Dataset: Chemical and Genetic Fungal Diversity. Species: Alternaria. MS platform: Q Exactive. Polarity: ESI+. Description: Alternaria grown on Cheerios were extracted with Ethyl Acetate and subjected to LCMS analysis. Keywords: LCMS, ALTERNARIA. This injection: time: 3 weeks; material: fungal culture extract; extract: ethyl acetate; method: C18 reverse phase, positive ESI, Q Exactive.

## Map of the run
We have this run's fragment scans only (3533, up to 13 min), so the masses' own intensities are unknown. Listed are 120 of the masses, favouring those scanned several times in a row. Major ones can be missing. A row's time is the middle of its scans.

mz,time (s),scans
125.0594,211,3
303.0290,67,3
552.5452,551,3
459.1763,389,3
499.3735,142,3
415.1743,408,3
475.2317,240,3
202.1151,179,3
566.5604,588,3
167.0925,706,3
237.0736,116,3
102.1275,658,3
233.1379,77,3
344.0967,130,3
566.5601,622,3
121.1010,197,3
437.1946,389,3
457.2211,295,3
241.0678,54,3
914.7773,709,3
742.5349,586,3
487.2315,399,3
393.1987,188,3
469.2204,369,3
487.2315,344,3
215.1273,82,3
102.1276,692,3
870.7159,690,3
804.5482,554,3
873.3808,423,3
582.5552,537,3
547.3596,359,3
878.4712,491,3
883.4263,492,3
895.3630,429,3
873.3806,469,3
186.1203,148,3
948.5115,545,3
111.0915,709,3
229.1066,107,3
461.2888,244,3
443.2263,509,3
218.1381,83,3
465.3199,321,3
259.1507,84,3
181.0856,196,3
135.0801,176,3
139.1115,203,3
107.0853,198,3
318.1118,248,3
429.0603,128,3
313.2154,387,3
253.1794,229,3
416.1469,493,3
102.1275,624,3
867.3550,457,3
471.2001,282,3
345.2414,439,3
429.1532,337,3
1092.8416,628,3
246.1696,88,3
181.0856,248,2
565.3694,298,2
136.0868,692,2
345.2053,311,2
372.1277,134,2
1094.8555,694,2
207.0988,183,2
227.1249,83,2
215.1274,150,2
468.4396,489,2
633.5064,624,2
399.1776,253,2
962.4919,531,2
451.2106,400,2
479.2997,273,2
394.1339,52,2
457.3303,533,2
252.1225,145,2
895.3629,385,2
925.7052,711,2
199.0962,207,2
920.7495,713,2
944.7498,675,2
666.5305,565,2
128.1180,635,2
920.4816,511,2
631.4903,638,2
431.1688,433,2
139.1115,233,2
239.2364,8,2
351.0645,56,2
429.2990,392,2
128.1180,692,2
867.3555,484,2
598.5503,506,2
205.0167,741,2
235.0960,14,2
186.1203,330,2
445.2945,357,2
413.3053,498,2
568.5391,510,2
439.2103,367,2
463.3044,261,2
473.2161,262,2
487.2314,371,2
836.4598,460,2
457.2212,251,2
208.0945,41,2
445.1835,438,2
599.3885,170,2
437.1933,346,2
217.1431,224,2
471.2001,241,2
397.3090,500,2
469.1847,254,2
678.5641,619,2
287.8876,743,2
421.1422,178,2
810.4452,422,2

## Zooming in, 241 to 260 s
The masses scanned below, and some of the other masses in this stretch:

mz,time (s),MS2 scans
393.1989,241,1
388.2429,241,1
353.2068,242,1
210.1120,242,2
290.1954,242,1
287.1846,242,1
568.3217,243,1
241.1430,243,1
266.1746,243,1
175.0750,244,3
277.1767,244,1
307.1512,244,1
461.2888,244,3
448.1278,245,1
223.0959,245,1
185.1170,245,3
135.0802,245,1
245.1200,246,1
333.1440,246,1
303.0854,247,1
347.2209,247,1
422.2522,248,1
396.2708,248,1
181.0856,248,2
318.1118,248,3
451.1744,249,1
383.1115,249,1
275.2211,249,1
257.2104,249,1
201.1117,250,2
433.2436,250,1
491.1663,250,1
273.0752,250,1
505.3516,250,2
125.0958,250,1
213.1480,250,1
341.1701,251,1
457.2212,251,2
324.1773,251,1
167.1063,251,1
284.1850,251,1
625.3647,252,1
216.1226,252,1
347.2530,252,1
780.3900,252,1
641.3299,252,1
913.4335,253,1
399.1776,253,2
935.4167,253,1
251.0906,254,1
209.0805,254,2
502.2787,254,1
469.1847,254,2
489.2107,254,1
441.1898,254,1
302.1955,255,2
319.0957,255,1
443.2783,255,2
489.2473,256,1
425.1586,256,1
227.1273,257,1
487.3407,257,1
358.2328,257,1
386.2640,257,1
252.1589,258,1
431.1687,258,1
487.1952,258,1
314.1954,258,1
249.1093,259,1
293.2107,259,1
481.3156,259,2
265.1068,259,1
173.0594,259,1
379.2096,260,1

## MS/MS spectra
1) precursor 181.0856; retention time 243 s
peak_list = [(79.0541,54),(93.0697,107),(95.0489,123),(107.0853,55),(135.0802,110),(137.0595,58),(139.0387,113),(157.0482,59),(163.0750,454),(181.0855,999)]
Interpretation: The ion is C10H13O3+.
Peak assignments: 79.0541: C6H7+; 93.0697: C7H9+ (loss of C3H4O3); 95.0489: C6H7O+ (loss of C4H6O2); 107.0853: C8H11+ (loss of C2H2O3); 135.0802: C9H11O+ (loss of CH2O2); 137.0595: C8H9O2+ (loss of C2H4O); 139.0387: C7H7O3+ (loss of C3H6); 163.0750: C10H11O2+ (loss of H2O); 181.0855: C10H13O3+ precursor

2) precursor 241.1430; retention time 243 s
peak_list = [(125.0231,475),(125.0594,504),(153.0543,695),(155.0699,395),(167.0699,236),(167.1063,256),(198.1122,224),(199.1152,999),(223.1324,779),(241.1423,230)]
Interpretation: Likely formula C13H20O4 ([M+H]+, ion C13H21O4+).
Peak assignments: 125.0231: C6H5O3+; 125.0594: C7H9O2+; 153.0543: C8H9O3+ (loss of C5H12O); 155.0699: C8H11O3+ (loss of C5H10O); 167.0699: C9H11O3+ (loss of C4H10O); 167.1063: C10H15O2+ (loss of C3H6O2); 223.1324: C13H19O3+ (loss of H2O); 241.1423: C13H21O4+ precursor

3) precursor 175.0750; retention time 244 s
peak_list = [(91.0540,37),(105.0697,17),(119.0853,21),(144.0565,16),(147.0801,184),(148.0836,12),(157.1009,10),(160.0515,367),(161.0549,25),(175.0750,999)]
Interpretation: The ion is C11H11O2+.
Possible structures for C11H10O2 [M+H]+ (probability): 4-Methoxy-1-naphthol, COc1ccc(O)c2ccccc12 0.37; 8-Methoxynaphthalene-1-ol, COc1cccc2cccc(O)c12 0.06; 5-methoxynaphthalen-1-ol, COc1cccc2c(O)cccc12 0.06; none of these 0.51
Peak assignments: 91.0540: C7H7+ (loss of C4H4O2); 105.0697: C8H9+ (loss of C3H2O2); 119.0853: C9H11+ (loss of C2O2); 147.0801: C10H11O+ (loss of CO); 160.0515: C10H8O2+•; 175.0750: C11H11O2+ precursor

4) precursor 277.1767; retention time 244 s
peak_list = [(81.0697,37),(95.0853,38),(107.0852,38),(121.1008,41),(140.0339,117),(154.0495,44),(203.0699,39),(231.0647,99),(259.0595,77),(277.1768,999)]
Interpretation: Ion formula probably C15H26NaO3+. This scan alone may not settle the call.

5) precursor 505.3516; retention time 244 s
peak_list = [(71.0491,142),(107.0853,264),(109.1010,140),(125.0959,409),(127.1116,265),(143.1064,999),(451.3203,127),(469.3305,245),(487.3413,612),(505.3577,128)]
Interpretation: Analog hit: Cycloastragenol | CC(C)(O)C1CCC(C)(C2C(O)CC3(C)C4CC(O)C5C(C)(C)C(O)CCC56CC46CCC23C)O1 | [M+H-H2O]+ | delta +31.9898 | +O2. Ion formula C30H49O6+. The link is tentative.
Peak assignments: 71.0491: C4H7O+; 107.0853: C8H11+; 109.1010: C8H13+; 125.0959: C8H13O+; 127.1116: C8H15O+; 143.1064: C8H15O2+; 451.3203: C30H43O3+ (loss of 3 H2O); 469.3305: C30H45O4+ (loss of 2 H2O)

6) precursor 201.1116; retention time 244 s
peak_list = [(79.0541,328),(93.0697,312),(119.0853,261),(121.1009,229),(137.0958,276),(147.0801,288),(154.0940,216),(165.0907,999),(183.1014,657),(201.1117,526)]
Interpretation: The ion is C10H17O4+.
Peak assignments: 79.0541: C6H7+; 93.0697: C7H9+; 119.0853: C9H11+; 137.0958: C9H13O+ (loss of CH2O2 + H2O); 147.0801: C10H11O+ (loss of 3 H2O); 165.0907: C10H13O2+ (loss of 2 H2O); 183.1014: C10H15O3+ (loss of H2O); 201.1117: C10H17O4+ precursor

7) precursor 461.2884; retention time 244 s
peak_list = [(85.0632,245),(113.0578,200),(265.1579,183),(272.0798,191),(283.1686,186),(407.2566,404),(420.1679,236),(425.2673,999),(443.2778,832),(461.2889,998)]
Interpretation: The ion is C27H41O6+. This scan alone may not settle the call.
Peak assignments: 283.1686: C19H23O2+; 407.2566: C27H35O3+ (loss of 3 H2O); 425.2673: C27H37O4+ (loss of 2 H2O); 443.2778: C27H39O5+ (loss of H2O); 461.2889: C27H41O6+ precursor

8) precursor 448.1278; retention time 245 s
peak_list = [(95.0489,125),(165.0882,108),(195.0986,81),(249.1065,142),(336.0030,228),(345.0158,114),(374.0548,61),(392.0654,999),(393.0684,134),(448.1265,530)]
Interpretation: Reads as metal adduct ion.

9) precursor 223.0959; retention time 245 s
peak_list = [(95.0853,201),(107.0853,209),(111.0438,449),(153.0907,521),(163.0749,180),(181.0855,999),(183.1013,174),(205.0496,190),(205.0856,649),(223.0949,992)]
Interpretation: The ion is C12H15O4+. This scan alone may not settle the call.
Peak assignments: 95.0853: C7H11+; 107.0853: C8H11+; 111.0438: C6H7O2+; 153.0907: C9H13O2+ (loss of C3H2O2); 163.0749: C10H11O2+ (loss of C2H4O2); 181.0855: C10H13O3+ (loss of C2H2O); 205.0856: C12H13O3+ (loss of H2O); 223.0949: C12H15O4+ precursor

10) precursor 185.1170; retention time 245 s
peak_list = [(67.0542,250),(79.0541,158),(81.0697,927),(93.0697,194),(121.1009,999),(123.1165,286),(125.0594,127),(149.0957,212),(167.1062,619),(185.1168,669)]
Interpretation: The ion is C10H17O3+.
Peak assignments: 67.0542: C5H7+; 79.0541: C6H7+; 81.0697: C6H9+; 93.0697: C7H9+ (loss of C3H8O3); 123.1165: C9H15+ (loss of CH2O3); 125.0594: C7H9O2+ (loss of C3H8O); 149.0957: C10H13O+ (loss of 2 H2O); 167.1062: C10H15O2+ (loss of H2O); 185.1168: C10H17O3+ precursor

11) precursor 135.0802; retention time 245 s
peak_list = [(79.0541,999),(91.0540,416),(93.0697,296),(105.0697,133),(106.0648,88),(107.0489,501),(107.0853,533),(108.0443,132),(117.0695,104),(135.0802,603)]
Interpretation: The ion is C9H11O+.
Peak assignments: 79.0541: C6H7+ (loss of C3H4O); 91.0540: C7H7+ (loss of C2H4O); 93.0697: C7H9+ (loss of C2H2O); 105.0697: C8H9+ (loss of CH2O); 107.0489: C7H7O+ (loss of C2H4); 107.0853: C8H11+ (loss of CO); 117.0695: C9H9+ (loss of H2O); 135.0802: C9H11O+ precursor

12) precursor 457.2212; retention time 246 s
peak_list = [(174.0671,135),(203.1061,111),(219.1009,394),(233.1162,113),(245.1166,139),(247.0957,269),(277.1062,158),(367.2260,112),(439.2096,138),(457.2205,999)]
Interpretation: The ion is C26H33O7+.
Peak assignments: 174.0671: C11H10O2+•; 203.1061: C13H15O2+; 219.1009: C13H15O3+; 233.1162: C14H17O3+; 245.1166: C15H17O3+; 247.0957: C14H15O4+; 277.1062: C15H17O5+; 367.2260: C24H31O3+ (loss of C2H2O4); 439.2096: C26H31O6+ (loss of H2O); 457.2205: C26H33O7+ precursor

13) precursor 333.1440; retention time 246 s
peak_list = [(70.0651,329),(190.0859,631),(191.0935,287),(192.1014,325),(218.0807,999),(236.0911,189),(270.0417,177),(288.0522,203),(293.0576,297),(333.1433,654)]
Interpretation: Probably not a sample metabolite as such: calcium adduct ion, CaC11H25N4O5+.

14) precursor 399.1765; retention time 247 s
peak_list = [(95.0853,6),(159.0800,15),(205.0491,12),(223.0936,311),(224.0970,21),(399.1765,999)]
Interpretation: Ion formula probably C21H28NaO6+.
Peak assignments: 159.0800: C11H11O+; 205.0491: C11H9O4+; 223.0936: C10H16NaO4+; 399.1765: C21H28NaO6+ precursor

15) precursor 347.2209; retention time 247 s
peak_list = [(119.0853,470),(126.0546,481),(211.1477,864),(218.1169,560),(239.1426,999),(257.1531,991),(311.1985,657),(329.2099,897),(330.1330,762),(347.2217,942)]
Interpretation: The ion is C21H31O4+.
Peak assignments: 119.0853: C9H11+; 211.1477: C16H19+; 257.1531: C17H21O2+ (loss of C4H10O2); 329.2099: C21H29O3+ (loss of H2O); 347.2217: C21H31O4+ precursor

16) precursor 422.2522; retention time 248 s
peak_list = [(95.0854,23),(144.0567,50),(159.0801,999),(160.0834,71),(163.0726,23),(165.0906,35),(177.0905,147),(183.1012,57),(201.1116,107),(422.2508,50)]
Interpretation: Ion formula probably C23H36NO6+.
Peak assignments: 159.0801: C11H11O+; 177.0905: C11H13O2+; 183.1012: C10H15O3+; 201.1116: C10H17O4+; 422.2508: C23H36NO6+ precursor

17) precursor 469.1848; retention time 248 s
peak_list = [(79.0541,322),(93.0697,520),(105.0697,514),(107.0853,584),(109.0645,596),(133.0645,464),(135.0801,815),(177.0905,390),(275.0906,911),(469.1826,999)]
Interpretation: The ion is C26H29O8+.
Peak assignments: 79.0541: C6H7+; 93.0697: C7H9+; 105.0697: C8H9+; 107.0853: C8H11+; 109.0645: C7H9O+; 133.0645: C9H9O+; 135.0801: C9H11O+; 177.0905: C11H13O2+; 275.0906: C15H15O5+; 469.1826: C26H29O8+ precursor

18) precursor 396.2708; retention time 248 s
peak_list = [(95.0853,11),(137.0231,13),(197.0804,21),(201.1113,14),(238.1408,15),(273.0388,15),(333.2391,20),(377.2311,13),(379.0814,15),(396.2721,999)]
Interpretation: Likely formula C20H39NO5 ([M+Na]+, ion C20H39NNaO5+). This ion alone may not settle the call.
Peak assignments: 95.0853: C7H11+; 137.0231: C7H5O3+; 197.0804: C10H13O4+; 201.1113: C10H17O4+; 238.1408: C11H21NNaO3+; 333.2391: C19H34NaO3+ (loss of CH5NO2); 396.2721: C20H39NNaO5+ precursor

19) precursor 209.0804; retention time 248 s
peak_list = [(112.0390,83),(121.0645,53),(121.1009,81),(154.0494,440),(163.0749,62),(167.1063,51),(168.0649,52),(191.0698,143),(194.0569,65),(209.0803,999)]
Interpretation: Likely formula C11H12O4 ([M+H]+, ion C11H13O4+).

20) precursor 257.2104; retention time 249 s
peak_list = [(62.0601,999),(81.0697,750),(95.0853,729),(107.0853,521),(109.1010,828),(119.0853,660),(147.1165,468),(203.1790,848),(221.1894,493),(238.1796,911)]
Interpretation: Likely formula C15H28O3 ([M+H]+, ion C15H29O3+).
Peak assignments: 81.0697: C6H9+; 95.0853: C7H11+; 107.0853: C8H11+; 109.1010: C8H13+; 119.0853: C9H11+; 203.1790: C15H23+ (loss of 3 H2O); 221.1894: C15H25O+ (loss of 2 H2O)

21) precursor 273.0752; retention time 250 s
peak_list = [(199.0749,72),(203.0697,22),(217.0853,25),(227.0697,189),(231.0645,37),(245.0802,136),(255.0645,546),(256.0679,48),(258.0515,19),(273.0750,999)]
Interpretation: The ion is C15H13O5+.
Peak assignments: 199.0749: C13H11O2+ (loss of C2H2O3); 203.0697: C12H11O3+ (loss of C3H2O2); 217.0853: C13H13O3+ (loss of C2O2); 227.0697: C14H11O3+ (loss of CH2O2); 231.0645: C13H11O4+ (loss of C2H2O); 245.0802: C14H13O4+ (loss of CO); 255.0645: C15H11O4+ (loss of H2O); 273.0750: C15H13O5+ precursor

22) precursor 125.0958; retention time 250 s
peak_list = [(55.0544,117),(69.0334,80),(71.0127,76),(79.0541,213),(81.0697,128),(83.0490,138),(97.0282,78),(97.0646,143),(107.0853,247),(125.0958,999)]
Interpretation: The ion is C8H13O+.
Peak assignments: 55.0544: C4H7+ (loss of C4H6O); 69.0334: C4H5O+ (loss of C4H8); 79.0541: C6H7+ (loss of C2H6O); 81.0697: C6H9+ (loss of C2H4O); 83.0490: C5H7O+ (loss of C3H6); 97.0646: C6H9O+ (loss of C2H4); 107.0853: C8H11+ (loss of H2O); 125.0958: C8H13O+ precursor

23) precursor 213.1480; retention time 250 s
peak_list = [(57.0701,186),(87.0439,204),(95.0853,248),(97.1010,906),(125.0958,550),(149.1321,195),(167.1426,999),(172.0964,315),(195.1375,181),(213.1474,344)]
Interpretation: The ion is C12H21O3+.
Peak assignments: 57.0701: C4H9+; 87.0439: C4H7O2+; 95.0853: C7H11+; 97.1010: C7H13+; 125.0958: C8H13O+ (loss of C4H8O2); 149.1321: C11H17+ (loss of CH2O2 + H2O); 167.1426: C11H19O+ (loss of CH2O2); 195.1375: C12H19O2+ (loss of H2O); 213.1474: C12H21O3+ precursor

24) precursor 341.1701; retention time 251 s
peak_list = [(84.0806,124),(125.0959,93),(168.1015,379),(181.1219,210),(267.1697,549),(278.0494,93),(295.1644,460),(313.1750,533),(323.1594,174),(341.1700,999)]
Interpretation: Likely formula C16H24N2O6 ([M+H]+, ion C16H25N2O6+).
Peak assignments: 84.0806: C5H10N+; 125.0959: C8H13O+; 168.1015: C9H14NO2+; 181.1219: C11H17O2+; 267.1697: C14H23N2O3+ (loss of C2H2O3); 295.1644: C15H23N2O4+ (loss of CH2O2); 313.1750: C15H25N2O5+ (loss of CO); 323.1594: C16H23N2O5+ (loss of H2O); 341.1700: C16H25N2O6+ precursor

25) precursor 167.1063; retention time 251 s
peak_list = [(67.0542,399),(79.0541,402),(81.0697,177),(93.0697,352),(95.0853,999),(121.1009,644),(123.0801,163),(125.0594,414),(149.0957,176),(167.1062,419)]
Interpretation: Likely formula C10H14O2 ([M+H]+, ion C10H15O2+).
Peak assignments: 67.0542: C5H7+; 79.0541: C6H7+ (loss of C4H8O2); 81.0697: C6H9+ (loss of C4H6O2); 93.0697: C7H9+ (loss of C3H6O2); 95.0853: C7H11+ (loss of C3H4O2); 123.0801: C8H11O+ (loss of C2H4O); 125.0594: C7H9O2+ (loss of C3H6); 149.0957: C10H13O+ (loss of H2O); 167.1062: C10H15O2+ precursor

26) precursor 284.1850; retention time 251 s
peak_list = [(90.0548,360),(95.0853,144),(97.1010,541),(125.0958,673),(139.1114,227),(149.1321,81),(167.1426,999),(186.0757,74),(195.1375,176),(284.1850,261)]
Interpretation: The ion is C15H26NO4+.
Peak assignments: 90.0548: C3H8NO2+; 95.0853: C7H11+; 97.1010: C7H13+; 125.0958: C8H13O+; 139.1114: C9H15O+; 149.1321: C11H17+; 167.1426: C11H19O+; 186.0757: C8H12NO4+ (loss of C7H14); 195.1375: C12H19O2+ (loss of C3H7NO2); 284.1850: C15H26NO4+ precursor

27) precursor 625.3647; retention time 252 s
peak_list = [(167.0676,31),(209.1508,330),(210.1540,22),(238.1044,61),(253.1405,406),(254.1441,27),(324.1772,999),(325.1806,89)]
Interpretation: Ion formula probably C30H54N2NaO10+. Class: Carboxylic acids and derivatives.
Peak assignments: 209.1508: C11H22NaO2+; 238.1044: C10H17NNaO4+; 253.1405: C12H22NaO4+; 324.1772: C15H27NNaO5+

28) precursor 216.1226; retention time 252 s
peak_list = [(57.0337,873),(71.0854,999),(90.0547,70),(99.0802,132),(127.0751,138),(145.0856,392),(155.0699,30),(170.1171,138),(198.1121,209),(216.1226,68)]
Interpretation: The ion is C10H18NO4+.
Peak assignments: 57.0337: C3H5O+; 71.0854: C5H11+; 90.0547: C3H8NO2+; 99.0802: C6H11O+; 127.0751: C7H11O2+ (loss of C3H7NO2); 145.0856: C7H13O3+ (loss of C3H5NO); 170.1171: C9H16NO2+ (loss of CH2O2); 198.1121: C10H16NO3+ (loss of H2O); 216.1226: C10H18NO4+ precursor

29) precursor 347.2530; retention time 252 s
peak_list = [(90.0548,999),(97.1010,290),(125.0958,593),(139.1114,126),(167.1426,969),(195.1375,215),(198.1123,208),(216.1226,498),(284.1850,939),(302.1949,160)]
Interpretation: Ion formula probably C17H35N2O5+. This scan alone may not settle the call.
Peak assignments: 90.0548: C3H8NO2+; 97.1010: C7H13+; 125.0958: C8H13O+; 139.1114: C9H15O+; 167.1426: C11H19O+; 216.1226: C10H18NO4+; 284.1850: C15H26NO4+; 302.1949: C15H28NO5+ (loss of C2H7N)

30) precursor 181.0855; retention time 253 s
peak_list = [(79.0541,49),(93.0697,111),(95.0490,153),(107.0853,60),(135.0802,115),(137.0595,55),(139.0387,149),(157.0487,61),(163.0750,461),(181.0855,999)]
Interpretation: Likely formula C10H12O3 ([M+H]+, ion C10H13O3+).
Peak assignments: 79.0541: C6H7+; 93.0697: C7H9+ (loss of C3H4O3); 95.0490: C6H7O+ (loss of C4H6O2); 107.0853: C8H11+ (loss of C2H2O3); 135.0802: C9H11O+ (loss of CH2O2); 137.0595: C8H9O2+ (loss of C2H4O); 139.0387: C7H7O3+ (loss of C3H6); 163.0750: C10H11O2+ (loss of H2O); 181.0855: C10H13O3+ precursor

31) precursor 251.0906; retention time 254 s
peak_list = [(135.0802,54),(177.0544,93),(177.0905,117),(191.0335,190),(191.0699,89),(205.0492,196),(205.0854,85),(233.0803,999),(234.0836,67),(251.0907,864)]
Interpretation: Likely formula C13H14O5 ([M+H]+, ion C13H15O5+).
Possible structures for C13H14O5 [M+H]+ (probability): Citrinin, CC1=C2C(=COC(C)C2C)C(=O)C(C(=O)O)=C1O 0.29; COc1cc(O)c2c(=O)oc(CC(C)O)cc2c1 0.22; none of these 0.49
Peak assignments: 135.0802: C9H11O+; 177.0544: C10H9O3+ (loss of C3H6O2); 177.0905: C11H13O2+ (loss of C2H2O3); 191.0335: C10H7O4+ (loss of C3H8O); 191.0699: C11H11O3+ (loss of C2H4O2); 205.0492: C11H9O4+ (loss of C2H6O); 205.0854: C12H13O3+ (loss of CH2O2); 233.0803: C13H13O4+ (loss of H2O); 251.0907: C13H15O5+ precursor

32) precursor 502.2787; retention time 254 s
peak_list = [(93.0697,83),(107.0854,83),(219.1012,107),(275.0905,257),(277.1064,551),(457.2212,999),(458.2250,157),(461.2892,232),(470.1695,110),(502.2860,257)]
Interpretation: Likely formula C28H36O7 ([M+NH4]+, ion C28H40NO7+).
Peak assignments: 93.0697: C7H9+; 107.0854: C8H11+; 219.1012: C13H15O3+; 275.0905: C15H15O5+; 277.1064: C15H17O5+; 457.2212: C26H33O7+ (loss of C2H7N)

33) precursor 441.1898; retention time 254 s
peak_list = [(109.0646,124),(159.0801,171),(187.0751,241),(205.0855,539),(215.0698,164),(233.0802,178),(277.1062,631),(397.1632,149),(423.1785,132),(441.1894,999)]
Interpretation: The ion is C25H29O7+.
Peak assignments: 109.0646: C7H9O+; 159.0801: C11H11O+; 187.0751: C12H11O2+; 205.0855: C12H13O3+; 215.0698: C13H11O3+; 233.0802: C13H13O4+; 277.1062: C15H17O5+; 397.1632: C23H25O6+ (loss of C2H4O); 423.1785: C25H27O6+ (loss of H2O); 441.1894: C25H29O7+ precursor

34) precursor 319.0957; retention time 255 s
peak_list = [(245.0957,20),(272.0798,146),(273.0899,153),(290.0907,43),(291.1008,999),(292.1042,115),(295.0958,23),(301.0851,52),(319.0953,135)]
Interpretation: The ion is C20H15O4+.
Peak assignments: 273.0899: C19H13O2+ (loss of CH2O2); 291.1008: C19H15O3+ (loss of CO); 301.0851: C20H13O3+ (loss of H2O); 319.0953: C20H15O4+ precursor

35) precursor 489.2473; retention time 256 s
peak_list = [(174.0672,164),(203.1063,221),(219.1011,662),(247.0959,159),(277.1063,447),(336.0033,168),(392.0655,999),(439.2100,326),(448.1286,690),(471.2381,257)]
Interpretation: Ion formula probably C27H37O8+. This ion alone may not settle the call.
Peak assignments: 174.0672: C11H10O2+•; 203.1063: C13H15O2+; 219.1011: C13H15O3+; 247.0959: C14H15O4+; 277.1063: C15H17O5+; 439.2100: C26H31O6+; 471.2381: C27H35O7+ (loss of H2O)

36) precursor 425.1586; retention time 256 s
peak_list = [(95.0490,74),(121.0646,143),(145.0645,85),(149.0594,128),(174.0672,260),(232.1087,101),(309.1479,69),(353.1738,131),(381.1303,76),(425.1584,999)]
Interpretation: The ion is C24H25O7+.
Peak assignments: 95.0490: C6H7O+; 121.0646: C8H9O+; 145.0645: C10H9O+; 149.0594: C9H9O2+; 174.0672: C11H10O2+•; 232.1087: C14H16O3+•; 309.1479: C20H21O3+; 353.1738: C22H25O4+ (loss of C2O3); 425.1584: C24H25O7+ precursor

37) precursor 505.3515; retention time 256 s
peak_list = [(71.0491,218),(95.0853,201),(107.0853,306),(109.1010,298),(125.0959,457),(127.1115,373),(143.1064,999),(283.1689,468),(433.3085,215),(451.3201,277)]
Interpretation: Likely formula C30H48O6 ([M+H]+, ion C30H49O6+).
Peak assignments: 71.0491: C4H7O+; 95.0853: C7H11+; 107.0853: C8H11+; 109.1010: C8H13+; 125.0959: C8H13O+; 127.1115: C8H15O+; 143.1064: C8H15O2+; 433.3085: C30H41O2+; 451.3201: C30H43O3+ (loss of 3 H2O)

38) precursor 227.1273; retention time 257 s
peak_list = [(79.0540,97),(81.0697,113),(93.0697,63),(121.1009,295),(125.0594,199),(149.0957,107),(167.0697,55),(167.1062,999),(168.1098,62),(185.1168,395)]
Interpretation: The ion is C12H19O4+.
Peak assignments: 79.0540: C6H7+; 81.0697: C6H9+; 93.0697: C7H9+; 125.0594: C7H9O2+; 149.0957: C10H13O+ (loss of C2H6O3); 167.0697: C9H11O3+ (loss of C3H8O); 167.1062: C10H15O2+ (loss of C2H4O2); 185.1168: C10H17O3+ (loss of C2H2O)

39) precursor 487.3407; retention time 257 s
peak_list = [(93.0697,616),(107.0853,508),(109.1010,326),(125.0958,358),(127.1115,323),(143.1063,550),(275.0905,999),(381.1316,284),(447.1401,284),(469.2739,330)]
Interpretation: The ion is C30H47O5+.
Possible structures (probability): CC(C)(O)C1CCC(C)(C2C(O)CC3(C)C4CC(O)C5C(C)(C)OC(=O)CCC56CC46CCC23C)O1 as [M+H-H2O]+ 0.11; CC(C)(O)C1CCC(C)(C2C(O)CC3(C)C4CC(O)C5C(C)(C)C(=O)C=CC56CC46CCC23C)O1 as [M+H]+ (in silico) 0.04; none of these 0.85
Peak assignments: 93.0697: C7H9+; 107.0853: C8H11+; 109.1010: C8H13+; 125.0958: C8H13O+; 127.1115: C8H15O+; 143.1063: C8H15O2+; 275.0905: C15H15O5+

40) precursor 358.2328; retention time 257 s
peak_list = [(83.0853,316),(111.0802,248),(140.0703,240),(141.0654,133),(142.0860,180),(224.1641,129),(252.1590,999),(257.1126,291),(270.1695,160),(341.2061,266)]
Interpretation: Likely formula C17H28N2O5 ([M+NH4]+, ion C17H32N3O5+).
Peak assignments: 83.0853: C6H11+; 111.0802: C7H11O+; 140.0703: C7H10NO2+; 141.0654: C6H9N2O2+; 142.0860: C7H12NO2+; 224.1641: C13H22NO2+; 252.1590: C14H22NO3+; 257.1126: C11H17N2O5+; 270.1695: C14H24NO4+ (loss of C3H8N2O); 341.2061: C17H29N2O5+ (loss of NH3)

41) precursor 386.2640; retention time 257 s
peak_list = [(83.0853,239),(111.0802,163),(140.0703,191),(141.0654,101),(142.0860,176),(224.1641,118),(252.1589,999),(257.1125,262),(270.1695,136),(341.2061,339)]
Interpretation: The ion is C19H36N3O5+.
Peak assignments: 83.0853: C6H11+; 111.0802: C7H11O+; 140.0703: C7H10NO2+; 141.0654: C6H9N2O2+; 142.0860: C7H12NO2+; 224.1641: C13H22NO2+; 252.1589: C14H22NO3+; 257.1125: C11H17N2O5+; 270.1695: C14H24NO4+; 341.2061: C17H29N2O5+ (loss of C2H7N)

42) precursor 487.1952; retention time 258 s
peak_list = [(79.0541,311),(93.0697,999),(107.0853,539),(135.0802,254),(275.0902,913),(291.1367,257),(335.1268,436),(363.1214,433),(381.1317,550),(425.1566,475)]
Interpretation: Ion formula probably C26H31O9+.
Peak assignments: 79.0541: C6H7+; 93.0697: C7H9+; 107.0853: C8H11+; 135.0802: C9H11O+; 275.0902: C15H15O5+; 291.1367: C20H19O2+; 335.1268: C21H19O4+; 381.1317: C22H21O6+

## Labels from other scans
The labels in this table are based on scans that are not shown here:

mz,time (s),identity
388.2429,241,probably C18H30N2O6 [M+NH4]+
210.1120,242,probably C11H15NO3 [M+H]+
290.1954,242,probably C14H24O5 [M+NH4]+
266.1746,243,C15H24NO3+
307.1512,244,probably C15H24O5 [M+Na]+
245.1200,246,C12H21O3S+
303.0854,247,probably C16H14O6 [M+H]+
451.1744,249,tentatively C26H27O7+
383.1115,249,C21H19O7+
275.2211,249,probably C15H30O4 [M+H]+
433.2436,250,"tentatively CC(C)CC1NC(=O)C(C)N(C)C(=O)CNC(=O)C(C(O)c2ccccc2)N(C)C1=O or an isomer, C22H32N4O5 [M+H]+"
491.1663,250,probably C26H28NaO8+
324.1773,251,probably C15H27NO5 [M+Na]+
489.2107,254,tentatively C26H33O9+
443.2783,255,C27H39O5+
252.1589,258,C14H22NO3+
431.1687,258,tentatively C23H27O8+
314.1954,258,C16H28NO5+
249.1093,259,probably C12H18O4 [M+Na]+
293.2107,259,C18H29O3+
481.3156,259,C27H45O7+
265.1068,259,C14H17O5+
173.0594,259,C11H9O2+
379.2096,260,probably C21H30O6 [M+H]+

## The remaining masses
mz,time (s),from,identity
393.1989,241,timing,probably [M+Na]+ of the molecule that gives 388.2429 (C18H30N2O6)
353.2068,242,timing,probably [M+H-H2O]+ of the molecule that gives 388.2429 (C18H30N2O6)
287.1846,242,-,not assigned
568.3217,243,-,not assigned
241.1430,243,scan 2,probably C13H20O4 [M+H]+
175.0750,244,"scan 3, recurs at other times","C11H11O2+ (perhaps background, or a peak's tail)"
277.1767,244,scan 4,tentatively C15H26NaO3+
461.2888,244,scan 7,probably C27H41O6+
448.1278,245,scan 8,probably a metal adduct ion
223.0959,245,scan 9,probably C12H15O4+
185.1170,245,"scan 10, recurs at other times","C10H17O3+ (perhaps background, or a peak's tail)"
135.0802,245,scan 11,C9H11O+
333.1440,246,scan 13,probably a calcium adduct ion
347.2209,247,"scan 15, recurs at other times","C21H31O4+ (perhaps background, or a peak's tail)"
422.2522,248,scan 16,tentatively C23H36NO6+
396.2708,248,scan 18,probably C20H39NO5 [M+Na]+
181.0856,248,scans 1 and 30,probably C10H12O3 [M+H]+
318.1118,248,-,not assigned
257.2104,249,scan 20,probably C15H28O3 [M+H]+
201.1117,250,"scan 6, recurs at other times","C10H17O4+ (perhaps background, or a peak's tail)"
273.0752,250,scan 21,C15H13O5+
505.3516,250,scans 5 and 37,probably C30H48O6 [M+H]+
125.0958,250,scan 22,C8H13O+
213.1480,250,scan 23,C12H21O3+
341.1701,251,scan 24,probably C16H24N2O6 [M+H]+
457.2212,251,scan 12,C26H33O7+
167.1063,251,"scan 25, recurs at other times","probably C10H14O2 [M+H]+ (perhaps background, or a peak's tail)"
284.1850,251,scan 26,C15H26NO4+
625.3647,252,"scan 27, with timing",probably [2M+Na]+ of the molecule that gives 324.1773 (C15H27NO5)
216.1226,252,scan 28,C10H18NO4+
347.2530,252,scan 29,tentatively C17H35N2O5+
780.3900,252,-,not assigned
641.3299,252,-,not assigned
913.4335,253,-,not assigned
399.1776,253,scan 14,tentatively C21H28NaO6+
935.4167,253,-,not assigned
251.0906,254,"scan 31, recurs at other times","probably C13H14O5 [M+H]+ (perhaps background, or a peak's tail)"
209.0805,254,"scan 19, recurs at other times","probably C11H12O4 [M+H]+ (perhaps background, or a peak's tail)"
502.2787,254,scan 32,probably C28H36O7 [M+NH4]+
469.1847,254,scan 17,C26H29O8+
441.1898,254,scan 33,C25H29O7+
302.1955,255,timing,probably [M+H]+ of the molecule that gives 324.1773 (C15H27NO5)
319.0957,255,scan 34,C20H15O4+
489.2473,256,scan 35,tentatively C27H37O8+
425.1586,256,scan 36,C24H25O7+
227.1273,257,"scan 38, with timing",probably [M+H]+ of the molecule that gives 249.1093 (C12H18O4)
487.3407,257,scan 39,C30H47O5+
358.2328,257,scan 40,probably C17H28N2O5 [M+NH4]+
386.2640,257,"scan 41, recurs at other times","C19H36N3O5+ (perhaps background, or a peak's tail)"
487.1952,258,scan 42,tentatively C26H31O9+

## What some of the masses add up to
- At 241 s, 3 masses probably come from one molecule, C18H30N2O6: 388.2429 [M+NH4]+, 393.1989 [M+Na]+ and 353.2068 [M+H-H2O]+.
- At 251 s, 3 masses probably come from one molecule, C15H27NO5: 324.1773 [M+Na]+, 302.1955 [M+H]+ and 625.3647 [2M+Na]+.
- At 259 s, 2 masses probably come from one molecule, C12H18O4: 249.1093 [M+Na]+ and 227.1273 [M+H]+.